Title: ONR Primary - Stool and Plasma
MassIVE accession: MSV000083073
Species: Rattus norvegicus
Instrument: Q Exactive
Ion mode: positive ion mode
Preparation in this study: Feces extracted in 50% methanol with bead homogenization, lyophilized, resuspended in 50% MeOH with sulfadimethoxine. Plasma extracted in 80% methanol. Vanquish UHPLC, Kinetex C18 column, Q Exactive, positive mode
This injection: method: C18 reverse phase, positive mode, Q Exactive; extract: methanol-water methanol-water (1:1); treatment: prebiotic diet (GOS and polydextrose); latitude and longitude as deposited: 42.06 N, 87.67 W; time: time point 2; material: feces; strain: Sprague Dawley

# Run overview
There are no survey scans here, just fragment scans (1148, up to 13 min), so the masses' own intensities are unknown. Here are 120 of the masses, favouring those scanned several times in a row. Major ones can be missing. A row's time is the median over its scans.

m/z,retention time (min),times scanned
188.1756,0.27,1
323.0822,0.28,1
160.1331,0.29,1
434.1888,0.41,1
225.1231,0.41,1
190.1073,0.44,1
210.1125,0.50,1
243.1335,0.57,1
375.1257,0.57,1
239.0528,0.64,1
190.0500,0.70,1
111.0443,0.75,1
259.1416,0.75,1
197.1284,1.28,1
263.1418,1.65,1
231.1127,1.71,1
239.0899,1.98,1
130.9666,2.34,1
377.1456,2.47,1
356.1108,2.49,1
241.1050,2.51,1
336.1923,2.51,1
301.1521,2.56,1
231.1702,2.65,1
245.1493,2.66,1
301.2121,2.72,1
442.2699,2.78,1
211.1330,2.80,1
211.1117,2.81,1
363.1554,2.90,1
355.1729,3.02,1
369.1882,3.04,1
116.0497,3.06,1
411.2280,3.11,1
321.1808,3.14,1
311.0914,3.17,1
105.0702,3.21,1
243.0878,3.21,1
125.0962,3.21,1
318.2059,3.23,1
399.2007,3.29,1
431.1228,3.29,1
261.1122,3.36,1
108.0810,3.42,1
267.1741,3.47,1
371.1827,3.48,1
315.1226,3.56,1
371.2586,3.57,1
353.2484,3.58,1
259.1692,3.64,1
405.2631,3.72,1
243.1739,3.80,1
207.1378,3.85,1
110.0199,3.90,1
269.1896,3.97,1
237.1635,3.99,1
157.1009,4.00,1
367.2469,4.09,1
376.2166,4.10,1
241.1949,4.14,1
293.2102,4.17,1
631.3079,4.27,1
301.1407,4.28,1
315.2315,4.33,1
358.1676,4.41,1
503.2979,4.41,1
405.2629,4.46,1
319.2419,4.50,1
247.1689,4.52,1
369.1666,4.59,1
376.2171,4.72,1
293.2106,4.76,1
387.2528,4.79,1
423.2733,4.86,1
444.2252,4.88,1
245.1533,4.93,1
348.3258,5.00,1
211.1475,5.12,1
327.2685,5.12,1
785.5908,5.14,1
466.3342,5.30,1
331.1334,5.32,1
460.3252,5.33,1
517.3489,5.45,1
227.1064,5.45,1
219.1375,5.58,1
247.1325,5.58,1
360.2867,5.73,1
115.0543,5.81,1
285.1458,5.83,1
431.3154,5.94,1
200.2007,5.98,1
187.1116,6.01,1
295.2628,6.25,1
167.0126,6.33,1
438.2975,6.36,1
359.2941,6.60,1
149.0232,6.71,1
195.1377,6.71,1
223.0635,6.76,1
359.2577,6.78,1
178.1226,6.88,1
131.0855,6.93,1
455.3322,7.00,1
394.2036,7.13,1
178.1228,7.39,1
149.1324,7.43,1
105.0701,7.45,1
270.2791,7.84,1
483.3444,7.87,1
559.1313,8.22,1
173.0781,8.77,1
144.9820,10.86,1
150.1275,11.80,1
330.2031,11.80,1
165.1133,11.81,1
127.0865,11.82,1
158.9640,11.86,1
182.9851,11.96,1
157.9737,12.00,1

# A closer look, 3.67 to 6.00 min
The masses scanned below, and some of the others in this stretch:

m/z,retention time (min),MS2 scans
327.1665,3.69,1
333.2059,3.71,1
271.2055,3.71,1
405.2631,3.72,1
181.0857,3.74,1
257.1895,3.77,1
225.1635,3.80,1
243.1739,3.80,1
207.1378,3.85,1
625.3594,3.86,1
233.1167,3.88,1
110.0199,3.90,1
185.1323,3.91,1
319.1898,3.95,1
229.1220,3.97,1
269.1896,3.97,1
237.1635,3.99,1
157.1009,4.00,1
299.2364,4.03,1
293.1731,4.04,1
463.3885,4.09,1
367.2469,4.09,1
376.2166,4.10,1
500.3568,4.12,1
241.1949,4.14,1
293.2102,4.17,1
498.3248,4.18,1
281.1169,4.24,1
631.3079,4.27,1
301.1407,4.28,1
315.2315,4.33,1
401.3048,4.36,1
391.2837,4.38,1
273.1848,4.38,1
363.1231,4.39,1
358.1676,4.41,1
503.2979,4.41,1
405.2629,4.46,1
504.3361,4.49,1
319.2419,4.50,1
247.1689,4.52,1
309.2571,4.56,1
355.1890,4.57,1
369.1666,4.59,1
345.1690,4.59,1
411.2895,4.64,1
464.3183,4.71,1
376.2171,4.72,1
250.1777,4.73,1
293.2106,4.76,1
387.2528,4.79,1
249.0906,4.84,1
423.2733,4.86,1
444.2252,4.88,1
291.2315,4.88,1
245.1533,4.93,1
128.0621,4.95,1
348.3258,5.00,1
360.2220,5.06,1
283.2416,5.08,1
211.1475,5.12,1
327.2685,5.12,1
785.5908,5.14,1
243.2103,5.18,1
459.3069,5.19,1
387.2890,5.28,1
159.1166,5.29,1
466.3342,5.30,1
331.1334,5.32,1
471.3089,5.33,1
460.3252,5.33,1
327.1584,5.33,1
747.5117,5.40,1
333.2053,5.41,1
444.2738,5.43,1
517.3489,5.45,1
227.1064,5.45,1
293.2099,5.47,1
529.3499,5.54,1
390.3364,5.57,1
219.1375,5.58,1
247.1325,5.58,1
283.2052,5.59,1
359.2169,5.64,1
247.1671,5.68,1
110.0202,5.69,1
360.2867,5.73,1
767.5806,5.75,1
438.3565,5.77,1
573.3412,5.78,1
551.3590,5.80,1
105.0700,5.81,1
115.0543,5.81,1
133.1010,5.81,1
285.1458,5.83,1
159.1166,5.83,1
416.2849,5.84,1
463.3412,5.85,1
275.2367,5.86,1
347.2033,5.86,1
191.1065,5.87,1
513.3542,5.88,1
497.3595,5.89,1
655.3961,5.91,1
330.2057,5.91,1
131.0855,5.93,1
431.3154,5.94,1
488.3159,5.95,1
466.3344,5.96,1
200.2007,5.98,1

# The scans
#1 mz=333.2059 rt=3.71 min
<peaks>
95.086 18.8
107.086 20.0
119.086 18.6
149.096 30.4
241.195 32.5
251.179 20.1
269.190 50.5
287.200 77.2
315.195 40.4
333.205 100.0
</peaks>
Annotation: Ion formula C20H29O4+; adduct and structure open. Estimated probability 1.00.
Assigned peaks:
  95.086 = C7H11+
  107.086 = C8H11+
  119.086 = C9H11+
  149.096 = C10H13O+
  241.195 = C18H25+ loss of C2H4O4
  251.179 = C19H23+
  269.190 = C19H25O+ loss of CH2O2 + H2O
  287.200 = C19H27O2+ loss of CH2O2
  315.195 = C20H27O3+ loss of H2O
  333.205 = C20H29O4+ precursor

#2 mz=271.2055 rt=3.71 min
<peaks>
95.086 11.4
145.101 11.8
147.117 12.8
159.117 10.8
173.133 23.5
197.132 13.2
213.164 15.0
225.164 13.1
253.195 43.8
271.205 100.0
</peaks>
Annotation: Ion formula C19H27O+; adduct and structure open. Estimated probability 1.00.
Assigned peaks:
  95.086 = C7H11+
  145.101 = C11H13+
  147.117 = C11H15+
  159.117 = C12H15+
  173.133 = C13H17+ loss of C6H10O
  197.132 = C15H17+ loss of C4H10O
  213.164 = C16H21+ loss of C3H6O
  225.164 = C17H21+ loss of C2H6O
  253.195 = C19H25+ loss of H2O
  271.205 = C19H27O+ precursor

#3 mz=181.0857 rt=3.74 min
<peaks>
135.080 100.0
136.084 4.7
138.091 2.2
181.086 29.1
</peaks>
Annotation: C10H13O3+; most likely C10H12O3 as [M+H]+. No structure assigned. Estimated probability 0.93.
Assigned peaks:
  135.080 = C9H11O+ loss of CH2O2
  181.086 = C10H13O3+ precursor

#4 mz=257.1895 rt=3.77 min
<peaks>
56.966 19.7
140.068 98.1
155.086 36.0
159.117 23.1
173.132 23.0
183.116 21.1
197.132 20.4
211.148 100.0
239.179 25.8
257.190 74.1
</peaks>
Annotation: Ion formula C18H25O+; adduct and structure open. Estimated probability 1.00.
Assigned peaks:
  155.086 = C12H11+
  159.117 = C12H15+ loss of C6H10O
  173.132 = C13H17+ loss of C5H8O
  183.116 = C14H15+ loss of C4H10O
  197.132 = C15H17+ loss of C3H8O
  211.148 = C16H19+ loss of C2H6O
  239.179 = C18H23+ loss of H2O
  257.190 = C18H25O+ precursor

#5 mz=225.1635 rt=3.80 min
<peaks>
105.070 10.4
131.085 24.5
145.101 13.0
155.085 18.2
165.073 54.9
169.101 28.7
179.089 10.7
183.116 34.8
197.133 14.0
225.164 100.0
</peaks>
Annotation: Tentative composition C17H21+. Estimated probability 0.65.
Assigned peaks:
  105.070 = C8H9+
  131.085 = C10H11+ loss of C7H10
  145.101 = C11H13+ loss of C6H8
  155.085 = C12H11+ loss of C5H10
  169.101 = C13H13+ loss of C4H8
  183.116 = C14H15+ loss of C3H6
  197.133 = C15H17+ loss of C2H4
  225.164 = C17H21+ precursor

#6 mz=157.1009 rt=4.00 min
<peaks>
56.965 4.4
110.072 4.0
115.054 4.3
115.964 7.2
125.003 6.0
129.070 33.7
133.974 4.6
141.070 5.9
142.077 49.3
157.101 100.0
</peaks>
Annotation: Ion formula C12H13+; adduct and structure open. A better scan would help confirm this. Estimated probability 0.98.
Assigned peaks:
  115.054 = C9H7+ loss of C3H6
  129.070 = C10H9+ loss of C2H4
  141.070 = C11H9+ loss of CH4
  142.077 = C11H10+•
  157.101 = C12H13+ precursor

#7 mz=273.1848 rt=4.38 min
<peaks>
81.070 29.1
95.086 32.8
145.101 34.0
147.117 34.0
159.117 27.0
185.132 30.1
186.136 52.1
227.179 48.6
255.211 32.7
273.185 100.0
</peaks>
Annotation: Ion formula C18H25O2+; adduct and structure open. Estimated probability 1.00.
Assigned peaks:
  81.070 = C6H9+
  95.086 = C7H11+
  145.101 = C11H13+
  147.117 = C11H15+
  159.117 = C12H15+
  185.132 = C14H17+ loss of C4H8O2
  227.179 = C17H23+ loss of CH2O2
  273.185 = C18H25O2+ precursor

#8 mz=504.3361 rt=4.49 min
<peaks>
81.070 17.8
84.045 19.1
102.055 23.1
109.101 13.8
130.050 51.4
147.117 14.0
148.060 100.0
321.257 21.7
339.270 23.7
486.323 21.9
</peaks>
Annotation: Low-mass fragments fit 147.117 C11H15+, 130.050 C5H8NO3+, 109.101 C8H13+, 102.055 C4H8NO2+, 84.045 C4H6NO+, 81.070 C6H9+. Commonly read as 84.045 (glutamate or glutamine fragment), though other structures fit. Candidate ion formulas, none certain: C26H50NO6S+ 0.22. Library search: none.

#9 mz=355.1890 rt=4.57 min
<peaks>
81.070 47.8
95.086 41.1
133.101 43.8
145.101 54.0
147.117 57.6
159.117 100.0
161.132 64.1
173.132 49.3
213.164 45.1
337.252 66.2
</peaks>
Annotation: C20H28NaO4+; most likely C20H28O4 as [M+Na]+. No structure assigned. Estimated probability 0.78.
Assigned peaks:
  81.070 = C6H9+
  95.086 = C7H11+
  133.101 = C10H13+
  145.101 = C11H13+
  147.117 = C11H15+
  159.117 = C12H15+
  161.132 = C12H17+
  173.132 = C13H17+
  213.164 = C16H21+

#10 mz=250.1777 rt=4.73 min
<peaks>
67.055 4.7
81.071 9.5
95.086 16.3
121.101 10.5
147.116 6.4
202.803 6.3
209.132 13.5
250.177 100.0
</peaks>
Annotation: Ion formula C13H25NNaO2+; adduct and structure open. Another ion of the same compound would help confirm this. Estimated probability 0.98.
Assigned peaks:
  67.055 = C5H7+
  81.071 = C6H9+
  95.086 = C7H11+
  121.101 = C9H13+
  147.116 = C11H15+
  250.177 = C13H25NNaO2+ precursor

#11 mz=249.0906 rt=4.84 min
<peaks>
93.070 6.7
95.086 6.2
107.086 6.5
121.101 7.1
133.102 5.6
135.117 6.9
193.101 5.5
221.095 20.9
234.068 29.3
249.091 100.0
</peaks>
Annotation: Ion formula C17H13O2+; adduct and structure open. Estimated probability 0.99.
Assigned peaks:
  193.101 = C15H13+ loss of C2O2
  221.095 = C16H13O+ loss of CO
  234.068 = C16H10O2+•
  249.091 = C17H13O2+ precursor

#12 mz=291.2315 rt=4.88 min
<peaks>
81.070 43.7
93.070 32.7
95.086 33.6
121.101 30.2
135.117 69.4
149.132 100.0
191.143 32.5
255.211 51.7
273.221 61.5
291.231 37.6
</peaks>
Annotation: C19H31O2+; most likely C19H30O2 as [M+H]+. No structure assigned. Estimated probability 0.72.
Structure candidates for C19H30O2 [M+H]+, most likely first:
  androst-5-en-3beta,17beta-diol, CC12CCC(O)CC1=CCC1C2CCC2(C)C(O)CCC12 0.11
  none of these 0.89
Assigned peaks:
  81.070 = C6H9+
  93.070 = C7H9+
  95.086 = C7H11+
  121.101 = C9H13+
  135.117 = C10H15+
  149.132 = C11H17+
  191.143 = C13H19O+
  255.211 = C19H27+ loss of 2 H2O
  273.221 = C19H29O+ loss of H2O
  291.231 = C19H31O2+ precursor

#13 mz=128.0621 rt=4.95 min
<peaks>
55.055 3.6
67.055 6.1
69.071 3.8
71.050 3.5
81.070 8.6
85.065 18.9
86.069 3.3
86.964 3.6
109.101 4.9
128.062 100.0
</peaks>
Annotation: No formula scored well. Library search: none.

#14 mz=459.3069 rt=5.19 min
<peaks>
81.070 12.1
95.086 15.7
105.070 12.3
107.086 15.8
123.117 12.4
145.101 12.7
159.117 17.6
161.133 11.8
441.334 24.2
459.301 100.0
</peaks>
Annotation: Low-mass fragments fit 161.133 C12H17+, 159.117 C12H15+, 145.101 C11H13+, 123.117 C9H15+, 107.086 C8H11+, 105.070 C8H9+, 95.086 C7H11+, 81.070 C6H9+. No formula scored well. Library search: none.

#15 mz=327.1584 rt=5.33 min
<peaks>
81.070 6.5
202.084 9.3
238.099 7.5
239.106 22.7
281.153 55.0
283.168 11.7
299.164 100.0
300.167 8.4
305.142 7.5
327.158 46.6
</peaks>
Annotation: Ion formula C20H23O4+; adduct and structure open. Estimated probability 1.00.
Structure candidates for C20H22O4 [M+H]+, most likely first:
  triptonolide, CC(C)c1ccc2c(c1O)C(=O)CC1C3=C(CCC21C)C(=O)OC3 0.24
  CC(C)C1=CC2=CC3OC(=O)C4(C)CCC=C(C2=C(O)C1=O)C34C 0.11
  CC(C)c1cc2c(cc1O)C1(C)CCCC3(C)C(=O)OC(=C31)C2=O 0.09
  Triptoquinonide, CC(C)C1=CC(=O)C2=C(CCC3C4=C(CCC23C)C(=O)OC4)C1=O 0.05
  none of these 0.51
Assigned peaks:
  81.070 = C6H9+
  281.153 = C19H21O2+ loss of CH2O2
  299.164 = C19H23O3+ loss of CO
  327.158 = C20H23O4+ precursor

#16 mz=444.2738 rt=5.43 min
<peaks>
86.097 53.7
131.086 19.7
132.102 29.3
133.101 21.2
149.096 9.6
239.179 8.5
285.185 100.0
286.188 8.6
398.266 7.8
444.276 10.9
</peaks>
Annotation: C26H38NO5+; most likely C26H37NO5 as [M+H]+. No structure assigned. Estimated probability 0.87. Class: Prenol lipids.
Structure candidates for C26H37NO5 [M+H]+, most likely first:
  CCC(C)C(NC(=O)C(C)c1ccc2c(c1)CCC1C(C)(C(=O)O)CCCC21C)C(=O)O (in silico) 0.10
  none of these 0.90
Assigned peaks:
  86.097 = C5H12N+
  131.086 = C10H11+
  132.102 = C6H14NO2+
  133.101 = C10H13+
  149.096 = C10H13O+
  239.179 = C18H23+
  285.185 = C19H25O2+
  444.276 = C26H38NO5+ precursor

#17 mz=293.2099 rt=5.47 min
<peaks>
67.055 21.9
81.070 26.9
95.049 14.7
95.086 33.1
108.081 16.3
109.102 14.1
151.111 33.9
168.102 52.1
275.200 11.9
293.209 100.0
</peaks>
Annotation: Precursor loses H2O to 275.200. Low-mass fragments fit 109.102 C8H13+, 95.086 C7H11+, 95.049 C6H7O+, 81.070 C6H9+. No formula scored well. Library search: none.

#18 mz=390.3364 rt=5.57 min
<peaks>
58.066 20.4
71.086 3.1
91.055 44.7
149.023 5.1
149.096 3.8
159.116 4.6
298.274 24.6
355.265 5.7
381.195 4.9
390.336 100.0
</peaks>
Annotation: C25H44NO2+; most likely C25H44NO2 as [M]+. No structure assigned. Estimated probability 0.92.
Structure candidates for C25H44NO2 [M]+, most likely first:
  C[N+](C)(CCCCCCCCCCCCCCCC(=O)O)Cc1ccccc1 (in silico) 0.20
  COC(=O)CCCCCCCCCCCCCC[N+](C)(C)Cc1ccccc1 (in silico) 0.03
  none of these 0.77
Assigned peaks:
  58.066 = C3H8N+
  71.086 = C5H11+
  91.055 = C7H7+
  149.096 = C10H13O+
  159.116 = C12H15+
  298.274 = C18H36NO2+ loss of C7H8
  390.336 = C25H44NO2+ precursor

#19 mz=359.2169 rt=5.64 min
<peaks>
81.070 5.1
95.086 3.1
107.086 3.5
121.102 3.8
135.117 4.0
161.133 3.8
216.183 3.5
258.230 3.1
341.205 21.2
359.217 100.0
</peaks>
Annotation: Tentative composition C17H31N2O6+. A better scan would help confirm this. Estimated probability 0.70.
Structure candidates for C17H30N2O6 [M+H]+, most likely first:
  Bengamide E, COC(C(=O)NC1CCCCNC1=O)C(O)C(O)C(O)C=CC(C)C 0.14
  CCC12CN3CC(CC)(CN(C1)C3C(O)C(O)C(O)C(O)CO)C2=O 0.06
  COC(C(=O)N1CCCCC(N)C1=O)C(O)C(O)C(O)C=CC(C)C 0.03
  none of these 0.77
Assigned peaks:
  81.070 = C6H9+
  95.086 = C7H11+
  107.086 = C8H11+
  121.102 = C9H13+
  135.117 = C10H15+
  161.133 = C12H17+
  359.217 = C17H31N2O6+ precursor

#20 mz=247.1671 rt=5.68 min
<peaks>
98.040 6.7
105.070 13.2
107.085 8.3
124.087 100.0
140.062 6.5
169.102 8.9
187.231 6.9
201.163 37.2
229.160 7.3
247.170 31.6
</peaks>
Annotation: Ion formula C12H19N6+; adduct and structure open. A better scan would help confirm this. Estimated probability 0.94.
Assigned peaks:
  105.070 = C8H9+
  107.085 = C8H11+
  124.087 = C6H10N3+

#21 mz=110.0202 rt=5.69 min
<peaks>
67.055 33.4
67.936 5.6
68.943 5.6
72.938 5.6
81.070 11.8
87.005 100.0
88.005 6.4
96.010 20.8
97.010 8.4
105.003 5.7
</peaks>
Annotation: Reads as inorganic or metal-containing ion. A better scan would help confirm this. Estimated probability 0.90.

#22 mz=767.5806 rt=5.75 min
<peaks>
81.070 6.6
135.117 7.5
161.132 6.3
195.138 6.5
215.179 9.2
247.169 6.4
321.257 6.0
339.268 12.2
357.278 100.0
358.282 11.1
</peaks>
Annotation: [M+H]+ of C48H78O7; a weak lead is CC(CCC(=O)OC1CCC2(C)C(CCC3C2CC(O)C2(C)C(C(C)CCC(=O)O)CCC32)C1)C1CCC2C3CCC4CC(O)CCC4(C)C3CC(O)C12C or something close to it. Estimated probability 0.51.
Assigned peaks:
  81.070 = C6H9+
  135.117 = C10H15+
  161.132 = C12H17+
  195.138 = C12H19O2+
  215.179 = C16H23+
  247.169 = C16H23O2+
  321.257 = C24H33+
  339.268 = C24H35O+
  357.278 = C24H37O2+

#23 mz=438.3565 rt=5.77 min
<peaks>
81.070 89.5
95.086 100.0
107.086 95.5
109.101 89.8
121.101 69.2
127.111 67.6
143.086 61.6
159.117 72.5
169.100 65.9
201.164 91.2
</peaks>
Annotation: C26H48NO4+; most likely C26H44O4 as [M+NH4]+. No structure assigned. Estimated probability 0.89.
Structure candidates for C26H44O4 [M+NH4]+, most likely first:
  Obeticholic acid, CCC1C(O)C2C3CCC(C(C)CCC(=O)O)C3(C)CCC2C2(C)CCC(O)CC12 0.29
  CC(CCCC(C)(C)O)C1CCC2C(=CC=C3CC(O)C(O)C(O)C3)CCCC21C 0.04
  CC(C)C=CC(C)C1CCC2C3CC(O)C4(O)CC(O)CC(O)C4(C)C3CCC12C 0.03
  none of these 0.64
Assigned peaks:
  81.070 = C6H9+
  95.086 = C7H11+
  107.086 = C8H11+
  109.101 = C8H13+
  121.101 = C9H13+
  127.111 = C8H15O+
  143.086 = C11H11+
  159.117 = C12H15+
  201.164 = C15H21+

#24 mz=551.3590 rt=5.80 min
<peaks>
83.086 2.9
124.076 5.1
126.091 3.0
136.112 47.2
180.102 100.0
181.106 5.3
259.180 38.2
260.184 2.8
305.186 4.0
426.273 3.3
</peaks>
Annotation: Low-mass fragments fit 136.112 C9H14N+, 124.076 C7H10NO+. Candidate ion formulas, none certain: C32H47N4O4+ 0.14. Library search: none.

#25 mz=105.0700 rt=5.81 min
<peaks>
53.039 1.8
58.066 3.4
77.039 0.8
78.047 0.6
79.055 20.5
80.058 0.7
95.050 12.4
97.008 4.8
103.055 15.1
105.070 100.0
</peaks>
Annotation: Ion formula C8H9+; adduct and structure open.

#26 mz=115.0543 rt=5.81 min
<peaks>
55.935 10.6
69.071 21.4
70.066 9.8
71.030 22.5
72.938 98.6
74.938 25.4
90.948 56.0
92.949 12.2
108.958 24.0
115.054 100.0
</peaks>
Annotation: Tentative composition C9H7+. Possibly formed in the source. Some main peaks are unassigned, so the spectrum may be mixed.

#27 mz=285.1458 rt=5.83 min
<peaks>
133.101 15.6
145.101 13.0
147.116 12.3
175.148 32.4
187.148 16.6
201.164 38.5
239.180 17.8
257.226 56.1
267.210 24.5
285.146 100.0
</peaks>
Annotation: Tentative composition C16H22NaO3+. Estimated probability 0.50.
Assigned peaks:
  133.101 = C10H13+
  145.101 = C11H13+
  147.116 = C11H15+
  175.148 = C13H19+
  187.148 = C14H19+ loss of C2H3NaO3
  201.164 = C15H21+ loss of CHNaO3
  285.146 = C16H22NaO3+ precursor

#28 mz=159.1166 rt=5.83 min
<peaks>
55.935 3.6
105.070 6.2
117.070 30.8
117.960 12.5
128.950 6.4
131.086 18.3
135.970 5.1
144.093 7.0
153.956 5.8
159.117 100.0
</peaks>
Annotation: Tentative composition C12H15+. Estimated probability 0.82.
Assigned peaks:
  105.070 = C8H9+ loss of C4H6
  117.070 = C9H9+ loss of C3H6
  131.086 = C10H11+ loss of C2H4
  144.093 = C11H12+•
  159.117 = C12H15+ precursor

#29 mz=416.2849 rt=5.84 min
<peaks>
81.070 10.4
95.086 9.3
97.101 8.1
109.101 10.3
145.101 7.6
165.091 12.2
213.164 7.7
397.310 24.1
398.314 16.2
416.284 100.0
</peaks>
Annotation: Tentative composition C24H40NaO4+. The selected precursor is its M+1 isotope peak. Estimated probability 0.89.

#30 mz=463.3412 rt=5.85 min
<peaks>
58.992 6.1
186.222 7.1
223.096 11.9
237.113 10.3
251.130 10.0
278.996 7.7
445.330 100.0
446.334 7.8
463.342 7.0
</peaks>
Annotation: Tentative composition C28H47O5+. Estimated probability 0.66.
Assigned peaks:
  223.096 = C12H15O4+
  237.113 = C13H17O4+
  445.330 = C28H45O4+ loss of H2O
  463.342 = C28H47O5+ precursor

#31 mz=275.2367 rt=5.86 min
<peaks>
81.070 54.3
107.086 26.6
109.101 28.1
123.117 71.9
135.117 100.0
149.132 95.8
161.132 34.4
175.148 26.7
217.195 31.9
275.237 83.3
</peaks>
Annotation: Ion formula C19H31O+; adduct and structure open. Estimated probability 1.00.
Assigned peaks:
  81.070 = C6H9+
  107.086 = C8H11+
  109.101 = C8H13+
  123.117 = C9H15+
  135.117 = C10H15+
  149.132 = C11H17+
  161.132 = C12H17+
  175.148 = C13H19+
  217.195 = C16H25+ loss of C3H6O
  275.237 = C19H31O+ precursor

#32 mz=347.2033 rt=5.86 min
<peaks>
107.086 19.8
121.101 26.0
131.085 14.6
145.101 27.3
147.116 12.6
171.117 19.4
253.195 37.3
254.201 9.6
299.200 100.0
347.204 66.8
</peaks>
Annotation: Precursor loses CH4S to 299.200. Candidate ion formulas, none certain: C21H31O2S+ 0.83. Under C21H31O2S+: fragments: 299.200 C20H27O2+, 253.195 C19H25+, 171.117 C13H15+, 147.116 C11H15+, 145.101 C11H13+, 131.085 C10H11+, 121.101 C9H13+, 107.086 C8H11+. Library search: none.

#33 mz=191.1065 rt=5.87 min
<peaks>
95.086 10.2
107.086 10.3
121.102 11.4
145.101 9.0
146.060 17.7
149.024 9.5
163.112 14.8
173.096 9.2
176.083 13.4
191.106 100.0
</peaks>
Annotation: Ion formula C12H15O2+; adduct and structure open. Estimated probability 0.98.
Structure candidates for C12H14O2 [M+H]+, most likely first:
  6-ethyl-3-ethylidenecyclohexa-1,5-diene-1,4-dicarbaldehyde, CC=C1C=C(C=O)C(CC)=CC1C=O 0.21
  Precocene I, COc1ccc2c(c1)OC(C)(C)C=C2 0.14
  2,7-dimethyl-5,6-dihydronaphthalene-1,4-diol, CC1=Cc2c(O)c(C)cc(O)c2CC1 0.04
  none of these 0.61
Assigned peaks:
  95.086 = C7H11+ loss of C5H4O2
  107.086 = C8H11+ loss of C4H4O2
  121.102 = C9H13+ loss of C3H2O2
  145.101 = C11H13+ loss of CH2O2
  163.112 = C11H15O+ loss of CO
  173.096 = C12H13O+ loss of H2O
  176.083 = C11H12O2+•
  191.106 = C12H15O2+ precursor

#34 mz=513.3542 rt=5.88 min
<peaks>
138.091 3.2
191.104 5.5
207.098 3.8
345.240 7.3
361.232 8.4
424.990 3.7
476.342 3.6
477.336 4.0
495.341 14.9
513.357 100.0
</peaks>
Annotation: Ion formula C30H50NaO5+; adduct and structure open. A better scan would help confirm this.

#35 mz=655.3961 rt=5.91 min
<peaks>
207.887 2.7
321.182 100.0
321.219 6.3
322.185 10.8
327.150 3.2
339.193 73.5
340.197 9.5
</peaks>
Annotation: Tentative composition C40H56NaO6+. Estimated probability 0.75.
Assigned peaks:
  321.182 = C20H26NaO2+
  321.219 = C21H30NaO+
  339.193 = C20H28NaO3+

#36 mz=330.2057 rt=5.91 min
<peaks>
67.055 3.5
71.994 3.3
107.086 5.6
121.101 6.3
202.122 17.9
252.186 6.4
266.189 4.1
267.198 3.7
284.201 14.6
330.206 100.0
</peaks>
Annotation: C20H28NO3+; most likely C20H27NO3 as [M+H]+. No structure assigned. Estimated probability 0.73.
Assigned peaks:
  67.055 = C5H7+
  107.086 = C8H11+
  121.101 = C9H13+
  202.122 = C13H16NO+
  266.189 = C16H26O3+•
  267.198 = C19H25N+•
  284.201 = C19H26NO+ loss of CH2O2
  330.206 = C20H28NO3+ precursor

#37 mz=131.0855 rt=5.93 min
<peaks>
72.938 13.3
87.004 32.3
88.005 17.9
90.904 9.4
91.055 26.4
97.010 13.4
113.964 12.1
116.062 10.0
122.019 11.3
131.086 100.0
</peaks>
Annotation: Low-mass fragments fit 91.055 C7H7+. Commonly read as 91.055 (benzyl or tropylium), though other structures fit. No formula scored well. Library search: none.

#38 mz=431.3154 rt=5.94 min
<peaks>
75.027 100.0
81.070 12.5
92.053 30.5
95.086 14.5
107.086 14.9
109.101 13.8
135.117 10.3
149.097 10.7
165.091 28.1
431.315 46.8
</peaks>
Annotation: Tentative composition C27H43O4+.

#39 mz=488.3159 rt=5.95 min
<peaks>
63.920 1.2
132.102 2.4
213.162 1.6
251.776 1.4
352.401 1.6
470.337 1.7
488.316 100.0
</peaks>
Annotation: Ion formula C27H47NNaO3S+; adduct and structure open. Another ion of the same compound would help confirm this.

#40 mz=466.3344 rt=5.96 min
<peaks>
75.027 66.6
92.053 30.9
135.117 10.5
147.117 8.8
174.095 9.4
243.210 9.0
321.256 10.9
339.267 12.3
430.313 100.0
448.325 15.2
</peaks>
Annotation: [M+H]+ of C27H47NO3S; a weak lead is CSCCNC(=O)CCC(C)C1CCC2C3CCC4CC(O)CCC4(C)C3CC(O)C12C or something close to it. Estimated probability 0.52.
Structure candidates for C27H47NO3S [M+H]+, most likely first:
  CSCCNC(=O)CCC(C)C1CCC2C3CCC4CC(O)CCC4(C)C3CC(O)C12C 0.25
  CSCCNC(=O)CCC(C)C1CCC2C3C(O)CC4CC(O)CCC4(C)C3CCC12C 0.19
  none of these 0.56
Assigned peaks:
  75.027 = C3H7S+
  92.053 = C3H10NS+
  135.117 = C10H15+
  147.117 = C11H15+
  174.095 = C8H16NOS+
  430.313 = C27H44NOS+ loss of 2 H2O
  448.325 = C27H46NO2S+ loss of H2O

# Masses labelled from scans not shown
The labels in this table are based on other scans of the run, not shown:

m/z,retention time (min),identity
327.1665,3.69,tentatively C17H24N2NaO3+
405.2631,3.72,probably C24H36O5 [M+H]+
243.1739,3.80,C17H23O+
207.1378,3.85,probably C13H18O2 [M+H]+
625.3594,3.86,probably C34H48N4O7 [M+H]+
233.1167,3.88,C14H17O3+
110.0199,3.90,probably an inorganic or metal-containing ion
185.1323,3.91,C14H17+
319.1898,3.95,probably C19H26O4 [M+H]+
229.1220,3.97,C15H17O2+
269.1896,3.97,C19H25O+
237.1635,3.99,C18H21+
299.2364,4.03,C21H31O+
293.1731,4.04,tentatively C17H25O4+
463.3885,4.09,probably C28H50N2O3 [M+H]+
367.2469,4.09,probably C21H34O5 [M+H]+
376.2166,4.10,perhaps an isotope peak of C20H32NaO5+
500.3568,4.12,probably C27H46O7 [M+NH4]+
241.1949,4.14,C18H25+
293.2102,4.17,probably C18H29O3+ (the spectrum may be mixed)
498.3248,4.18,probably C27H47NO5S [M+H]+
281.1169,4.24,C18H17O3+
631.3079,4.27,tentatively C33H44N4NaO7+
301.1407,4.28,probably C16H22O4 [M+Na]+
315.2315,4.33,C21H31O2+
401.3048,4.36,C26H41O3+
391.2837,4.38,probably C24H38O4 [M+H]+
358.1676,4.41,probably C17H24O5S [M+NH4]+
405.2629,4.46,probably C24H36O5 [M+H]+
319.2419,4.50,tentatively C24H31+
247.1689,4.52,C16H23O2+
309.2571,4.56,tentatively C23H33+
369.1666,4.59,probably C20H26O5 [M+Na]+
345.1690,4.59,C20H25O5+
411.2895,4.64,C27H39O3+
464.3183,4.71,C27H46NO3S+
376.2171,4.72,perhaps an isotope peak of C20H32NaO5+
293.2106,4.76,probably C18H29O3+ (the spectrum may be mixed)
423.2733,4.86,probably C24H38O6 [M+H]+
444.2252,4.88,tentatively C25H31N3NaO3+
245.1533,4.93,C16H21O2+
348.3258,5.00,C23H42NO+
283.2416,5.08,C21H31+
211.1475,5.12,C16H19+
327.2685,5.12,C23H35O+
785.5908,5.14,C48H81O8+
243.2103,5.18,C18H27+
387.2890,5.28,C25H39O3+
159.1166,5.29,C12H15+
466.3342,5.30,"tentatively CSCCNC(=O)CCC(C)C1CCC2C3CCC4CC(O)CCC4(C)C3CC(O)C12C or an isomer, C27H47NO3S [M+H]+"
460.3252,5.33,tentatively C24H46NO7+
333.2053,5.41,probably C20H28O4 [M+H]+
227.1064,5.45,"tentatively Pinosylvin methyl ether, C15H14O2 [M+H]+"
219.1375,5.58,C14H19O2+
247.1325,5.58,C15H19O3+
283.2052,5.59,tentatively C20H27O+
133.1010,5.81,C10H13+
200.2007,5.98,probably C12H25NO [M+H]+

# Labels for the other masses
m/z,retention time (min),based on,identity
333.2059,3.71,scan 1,C20H29O4+
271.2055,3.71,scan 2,C19H27O+
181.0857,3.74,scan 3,probably C10H12O3 [M+H]+
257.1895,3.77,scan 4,C18H25O+
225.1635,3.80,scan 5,tentatively C17H21+
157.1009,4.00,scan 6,probably C12H13+
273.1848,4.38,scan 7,C18H25O2+
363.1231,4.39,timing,probably [M+Na]+ of the molecule that gives 358.1676 (C17H24O5S)
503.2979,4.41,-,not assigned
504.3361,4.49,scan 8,not assigned
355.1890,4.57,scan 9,probably C20H28O4 [M+Na]+
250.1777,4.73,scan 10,probably C13H25NNaO2+
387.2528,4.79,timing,probably [M+H-2H2O]+ of the molecule that gives 423.2733 (C24H38O6)
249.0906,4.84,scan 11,C17H13O2+
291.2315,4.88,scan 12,probably C19H30O2 [M+H]+
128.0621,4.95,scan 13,not assigned
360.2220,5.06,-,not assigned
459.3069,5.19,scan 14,not assigned
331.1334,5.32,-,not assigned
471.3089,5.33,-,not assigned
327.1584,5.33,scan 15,C20H23O4+
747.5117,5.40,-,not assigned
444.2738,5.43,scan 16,probably C26H37NO5 [M+H]+
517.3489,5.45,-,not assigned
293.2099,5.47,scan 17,not assigned
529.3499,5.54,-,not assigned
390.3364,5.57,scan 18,probably C25H44NO2 [M]+
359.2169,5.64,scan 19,tentatively C17H31N2O6+
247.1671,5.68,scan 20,probably C12H19N6+
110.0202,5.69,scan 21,probably an inorganic or metal-containing ion
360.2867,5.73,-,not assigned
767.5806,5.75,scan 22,"tentatively CC(CCC(=O)OC1CCC2(C)C(CCC3C2CC(O)C2(C)C(C(C)CCC(=O)O)CCC32)C1)C1CCC2C3CCC4CC(O)CCC4(C)C3CC(O)C12C or an isomer, C48H78O7 [M+H]+"
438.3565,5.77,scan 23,probably C26H44O4 [M+NH4]+
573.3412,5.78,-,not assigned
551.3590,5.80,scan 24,not assigned
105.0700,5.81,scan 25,probably C8H9+
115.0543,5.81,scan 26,tentatively C9H7+ (the spectrum may be mixed)
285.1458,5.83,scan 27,tentatively C16H22NaO3+
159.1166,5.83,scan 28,tentatively C12H15+
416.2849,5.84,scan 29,perhaps an isotope peak of C24H40NaO4+
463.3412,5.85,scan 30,tentatively C28H47O5+
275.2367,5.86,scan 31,C19H31O+
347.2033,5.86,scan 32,not assigned
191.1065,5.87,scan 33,C12H15O2+
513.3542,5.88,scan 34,probably C30H50NaO5+
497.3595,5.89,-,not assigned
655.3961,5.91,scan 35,tentatively C40H56NaO6+
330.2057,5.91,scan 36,probably C20H27NO3 [M+H]+
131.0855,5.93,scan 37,not assigned
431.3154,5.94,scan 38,tentatively C27H43O4+
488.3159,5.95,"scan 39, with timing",probably [M+Na]+ of the molecule that gives 466.3344 (C27H47NO3S)
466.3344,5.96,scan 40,"tentatively CSCCNC(=O)CCC(C)C1CCC2C3CCC4CC(O)CCC4(C)C3CC(O)C12C or an isomer, C27H47NO3S [M+H]+"

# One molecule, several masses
- At 4.41 min, 2 masses probably come from one molecule, C17H24O5S: 358.1676 [M+NH4]+ and 363.1231 [M+Na]+.
- At 4.86 min, 2 masses probably come from one molecule, C24H38O6: 423.2733 [M+H]+ and 387.2528 [M+H-2H2O]+.
- At 5.96 min, 2 masses probably come from one molecule, tentatively CSCCNC(=O)CCC(C)C1CCC2C3CCC4CC(O)CCC4(C)C3CC(O)C12C or an isomer (C27H47NO3S): 466.3344 [M+H]+ and 488.3159 [M+Na]+.